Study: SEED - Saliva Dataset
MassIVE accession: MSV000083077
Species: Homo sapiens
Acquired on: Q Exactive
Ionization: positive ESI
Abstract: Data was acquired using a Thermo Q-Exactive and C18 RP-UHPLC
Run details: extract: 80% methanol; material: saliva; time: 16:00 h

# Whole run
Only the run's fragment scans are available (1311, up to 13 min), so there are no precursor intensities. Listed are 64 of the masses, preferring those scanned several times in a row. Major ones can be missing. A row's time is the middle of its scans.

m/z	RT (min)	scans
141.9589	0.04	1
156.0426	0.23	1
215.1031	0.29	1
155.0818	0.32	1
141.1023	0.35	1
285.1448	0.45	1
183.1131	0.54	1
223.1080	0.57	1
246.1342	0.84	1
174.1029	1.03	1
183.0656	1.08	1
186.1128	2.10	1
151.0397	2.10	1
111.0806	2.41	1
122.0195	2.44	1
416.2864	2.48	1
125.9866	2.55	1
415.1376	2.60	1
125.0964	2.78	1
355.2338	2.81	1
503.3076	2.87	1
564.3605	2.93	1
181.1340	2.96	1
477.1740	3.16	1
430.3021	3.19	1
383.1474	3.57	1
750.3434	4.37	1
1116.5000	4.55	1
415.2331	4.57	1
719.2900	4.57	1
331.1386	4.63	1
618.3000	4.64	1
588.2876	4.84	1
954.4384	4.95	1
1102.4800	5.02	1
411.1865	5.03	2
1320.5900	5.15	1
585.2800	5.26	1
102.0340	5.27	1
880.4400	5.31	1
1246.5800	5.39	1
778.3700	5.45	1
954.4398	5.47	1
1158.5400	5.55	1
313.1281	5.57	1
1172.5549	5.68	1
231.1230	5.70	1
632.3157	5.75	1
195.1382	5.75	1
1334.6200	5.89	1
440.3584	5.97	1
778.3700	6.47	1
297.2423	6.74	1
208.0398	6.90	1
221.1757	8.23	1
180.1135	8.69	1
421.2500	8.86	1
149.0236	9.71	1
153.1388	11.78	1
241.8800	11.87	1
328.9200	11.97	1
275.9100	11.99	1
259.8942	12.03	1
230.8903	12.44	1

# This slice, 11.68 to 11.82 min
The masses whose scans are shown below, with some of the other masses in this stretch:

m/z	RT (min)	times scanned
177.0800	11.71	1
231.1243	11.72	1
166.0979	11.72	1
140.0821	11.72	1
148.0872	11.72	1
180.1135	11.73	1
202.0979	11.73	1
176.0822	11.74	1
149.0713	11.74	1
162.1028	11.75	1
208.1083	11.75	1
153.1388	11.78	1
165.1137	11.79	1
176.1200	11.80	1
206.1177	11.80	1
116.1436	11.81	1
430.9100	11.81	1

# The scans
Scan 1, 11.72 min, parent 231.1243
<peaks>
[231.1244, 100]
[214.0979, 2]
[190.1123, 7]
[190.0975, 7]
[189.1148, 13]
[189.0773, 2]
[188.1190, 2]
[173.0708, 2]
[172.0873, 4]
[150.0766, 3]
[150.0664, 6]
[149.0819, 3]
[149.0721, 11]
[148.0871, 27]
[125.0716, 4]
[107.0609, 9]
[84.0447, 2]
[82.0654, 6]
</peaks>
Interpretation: Likely formula C12H14N4O ([M+H]+, ion C12H15N4O+).
Assigned peaks:
- m/z 82.0654 C5H8N+
- m/z 84.0447 C4H6NO+
- m/z 107.0609 C6H7N2+
- m/z 125.0716 C6H9N2O+
- m/z 148.0871 C8H10N3+ (C4H5NO lost)
- m/z 149.0721 C8H9N2O+ (C4H6N2 lost)
- m/z 149.0819 C7H9N4+ (C5H6O lost)
- m/z 150.0664 C7H8N3O+ (C5H7N lost)
- m/z 172.0873 C10H10N3+ (C2H5NO lost)
- m/z 173.0708 C10H9N2O+ (C2H6N2 lost)
- m/z 188.1190 C11H14N3+ (HNCO lost)
- m/z 189.0773 C9H9N4O+ (C3H6 lost)
- m/z 189.1148 C10H13N4+ (C2H2O lost)
- m/z 190.0975 C10H12N3O+ (C2H3N lost)
- m/z 214.0979 C12H12N3O+ (NH3 lost)
- m/z 231.1244 precursor

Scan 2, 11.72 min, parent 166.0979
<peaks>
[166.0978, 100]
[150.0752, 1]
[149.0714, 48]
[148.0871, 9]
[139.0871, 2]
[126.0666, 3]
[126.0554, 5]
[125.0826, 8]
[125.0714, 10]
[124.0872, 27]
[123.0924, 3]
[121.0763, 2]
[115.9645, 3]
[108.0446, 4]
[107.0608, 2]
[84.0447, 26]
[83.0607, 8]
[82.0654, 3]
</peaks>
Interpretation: The ion is C8H12N3O+.
Assigned peaks:
- m/z 82.0654 C5H8N+ (C3H4N2O lost)
- m/z 83.0607 C4H7N2+ (C4H5NO lost)
- m/z 84.0447 C4H6NO+ (C4H6N2 lost)
- m/z 108.0446 C6H6NO+ (C2H6N2 lost)
- m/z 123.0924 C7H11N2+ (HNCO lost)
- m/z 124.0872 C6H10N3+ (C2H2O lost)
- m/z 125.0714 C6H9N2O+ (C2H3N lost)
- m/z 126.0666 C5H8N3O+ (C3H4 lost)
- m/z 148.0871 C8H10N3+ (H2O lost)
- m/z 149.0714 C8H9N2O+ (NH3 lost)
- m/z 166.0978 precursor

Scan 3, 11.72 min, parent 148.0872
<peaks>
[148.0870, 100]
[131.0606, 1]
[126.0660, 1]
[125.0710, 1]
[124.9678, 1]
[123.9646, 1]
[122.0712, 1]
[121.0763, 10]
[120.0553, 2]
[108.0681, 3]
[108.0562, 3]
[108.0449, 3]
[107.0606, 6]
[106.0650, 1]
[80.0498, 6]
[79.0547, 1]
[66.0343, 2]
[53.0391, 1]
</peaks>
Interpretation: The ion is C8H10N3+.
Assigned peaks:
- m/z 53.0391 C4H5+ (C4H5N3 lost)
- m/z 66.0343 C4H4N+ (C4H6N2 lost)
- m/z 79.0547 C6H7+ (C2H3N3 lost)
- m/z 80.0498 C5H6N+ (C3H4N2 lost)
- m/z 106.0650 C7H8N+ (CH2N2 lost)
- m/z 107.0606 C6H7N2+ (C2H3N lost)
- m/z 108.0562 C5H6N3+ (C3H4 lost)
- m/z 108.0681 C6H8N2+•
- m/z 120.0553 C6H6N3+ (C2H4 lost)
- m/z 121.0763 C7H9N2+ (HCN lost)
- m/z 122.0712 C6H8N3+ (C2H2 lost)
- m/z 131.0606 C8H7N2+ (NH3 lost)
- m/z 148.0870 precursor

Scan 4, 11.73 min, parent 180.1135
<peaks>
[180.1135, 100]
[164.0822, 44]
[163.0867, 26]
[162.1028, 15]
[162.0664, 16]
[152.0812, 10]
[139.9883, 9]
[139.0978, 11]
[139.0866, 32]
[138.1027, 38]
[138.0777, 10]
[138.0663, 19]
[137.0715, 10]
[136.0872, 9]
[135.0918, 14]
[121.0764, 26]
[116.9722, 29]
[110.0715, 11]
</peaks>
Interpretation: Best ion formula, uncertain: C9H14N3O+.
Assigned peaks:
- m/z 110.0715 C5H8N3+ (C4H6O lost)
- m/z 121.0764 C7H9N2+ (C2H5NO lost)
- m/z 135.0918 C8H11N2+ (CH3NO lost)
- m/z 136.0872 C7H10N3+ (C2H4O lost)
- m/z 137.0715 C7H9N2O+ (C2H5N lost)
- m/z 138.0663 C6H8N3O+ (C3H6 lost)
- m/z 138.1027 C7H12N3+ (C2H2O lost)
- m/z 139.0866 C7H11N2O+ (C2H3N lost)
- m/z 162.1028 C9H12N3+ (H2O lost)
- m/z 163.0867 C9H11N2O+ (NH3 lost)
- m/z 164.0822 C8H10N3O+ (CH4 lost)
- m/z 180.1135 precursor

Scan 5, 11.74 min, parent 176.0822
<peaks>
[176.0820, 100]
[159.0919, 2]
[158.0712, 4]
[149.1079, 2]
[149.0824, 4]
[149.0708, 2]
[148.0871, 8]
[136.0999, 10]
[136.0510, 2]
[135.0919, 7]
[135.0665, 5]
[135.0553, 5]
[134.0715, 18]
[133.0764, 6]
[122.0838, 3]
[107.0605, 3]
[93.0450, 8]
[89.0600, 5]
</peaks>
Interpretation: The ion is C9H10N3O+.
Assigned peaks:
- m/z 93.0450 C5H5N2+ (C4H5NO lost)
- m/z 107.0605 C6H7N2+ (C3H3NO lost)
- m/z 122.0838 C7H10N2+•
- m/z 133.0764 C8H9N2+ (HNCO lost)
- m/z 134.0715 C7H8N3+ (C2H2O lost)
- m/z 135.0553 C7H7N2O+ (C2H3N lost)
- m/z 136.0510 C6H6N3O+ (C3H4 lost)
- m/z 148.0871 C8H10N3+ (CO lost)
- m/z 149.0708 C8H9N2O+ (HCN lost)
- m/z 158.0712 C9H8N3+ (H2O lost)
- m/z 176.0820 precursor

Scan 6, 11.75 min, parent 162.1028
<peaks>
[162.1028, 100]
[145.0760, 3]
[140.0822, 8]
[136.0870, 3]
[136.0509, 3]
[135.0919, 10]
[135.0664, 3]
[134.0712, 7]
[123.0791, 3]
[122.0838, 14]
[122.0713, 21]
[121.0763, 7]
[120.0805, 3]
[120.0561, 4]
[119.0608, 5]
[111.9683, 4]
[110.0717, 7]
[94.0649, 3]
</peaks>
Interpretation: The ion is C9H12N3+.
Assigned peaks:
- m/z 94.0649 C6H8N+ (C3H4N2 lost)
- m/z 110.0717 C5H8N3+ (C4H4 lost)
- m/z 119.0608 C7H7N2+ (C2H5N lost)
- m/z 120.0561 C6H6N3+ (C3H6 lost)
- m/z 120.0805 C8H10N+ (CH2N2 lost)
- m/z 121.0763 C7H9N2+ (C2H3N lost)
- m/z 122.0713 C6H8N3+ (C3H4 lost)
- m/z 122.0838 C7H10N2+•
- m/z 123.0791 C6H9N3+•
- m/z 134.0712 C7H8N3+ (C2H4 lost)
- m/z 135.0919 C8H11N2+ (HCN lost)
- m/z 136.0870 C7H10N3+ (C2H2 lost)
- m/z 145.0760 C9H9N2+ (NH3 lost)
- m/z 162.1028 precursor

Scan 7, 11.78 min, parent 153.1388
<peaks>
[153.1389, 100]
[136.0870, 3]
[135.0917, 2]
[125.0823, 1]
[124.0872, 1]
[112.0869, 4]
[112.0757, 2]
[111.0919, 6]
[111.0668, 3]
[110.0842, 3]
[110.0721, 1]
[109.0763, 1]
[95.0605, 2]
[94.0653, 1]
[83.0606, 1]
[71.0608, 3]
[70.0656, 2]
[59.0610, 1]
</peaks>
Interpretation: The ion is C9H17N2+.
Assigned peaks:
- m/z 59.0610 C2H7N2+ (C7H10 lost)
- m/z 70.0656 C4H8N+ (C5H9N lost)
- m/z 71.0608 C3H7N2+ (C6H10 lost)
- m/z 83.0606 C4H7N2+ (C5H10 lost)
- m/z 94.0653 C6H8N+ (C3H9N lost)
- m/z 95.0605 C5H7N2+ (C4H10 lost)
- m/z 109.0763 C6H9N2+ (C3H8 lost)
- m/z 111.0919 C6H11N2+ (C3H6 lost)
- m/z 153.1389 precursor

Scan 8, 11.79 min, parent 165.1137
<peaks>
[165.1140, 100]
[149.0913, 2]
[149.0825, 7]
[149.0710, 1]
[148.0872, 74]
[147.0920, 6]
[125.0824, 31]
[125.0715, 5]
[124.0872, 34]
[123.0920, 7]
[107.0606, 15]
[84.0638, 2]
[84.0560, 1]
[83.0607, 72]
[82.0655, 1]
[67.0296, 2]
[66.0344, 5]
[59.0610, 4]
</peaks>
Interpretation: The ion is C8H13N4+.
Assigned peaks:
- m/z 59.0610 C2H7N2+
- m/z 66.0344 C4H4N+ (C4H9N3 lost)
- m/z 83.0607 C4H7N2+ (C4H6N2 lost)
- m/z 107.0606 C6H7N2+ (C2H6N2 lost)
- m/z 123.0920 C7H11N2+ (CH2N2 lost)
- m/z 124.0872 C6H10N3+ (C2H3N lost)
- m/z 125.0824 C5H9N4+ (C3H4 lost)
- m/z 148.0872 C8H10N3+ (NH3 lost)
- m/z 149.0825 C7H9N4+ (CH4 lost)
- m/z 165.1140 precursor

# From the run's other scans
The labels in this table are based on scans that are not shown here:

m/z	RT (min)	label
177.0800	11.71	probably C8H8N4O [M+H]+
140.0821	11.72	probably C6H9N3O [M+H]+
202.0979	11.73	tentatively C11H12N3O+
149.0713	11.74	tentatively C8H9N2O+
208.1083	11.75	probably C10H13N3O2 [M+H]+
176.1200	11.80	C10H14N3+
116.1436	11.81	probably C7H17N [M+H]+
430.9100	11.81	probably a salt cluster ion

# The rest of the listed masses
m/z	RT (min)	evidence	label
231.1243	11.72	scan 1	probably C12H14N4O [M+H]+
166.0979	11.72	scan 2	C8H12N3O+
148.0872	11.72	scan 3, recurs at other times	C8H10N3+ (perhaps background, or a peak's tail)
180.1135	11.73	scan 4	tentatively C9H14N3O+
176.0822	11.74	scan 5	C9H10N3O+
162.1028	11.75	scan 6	C9H12N3+
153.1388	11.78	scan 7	C9H17N2+
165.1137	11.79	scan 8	C8H13N4+
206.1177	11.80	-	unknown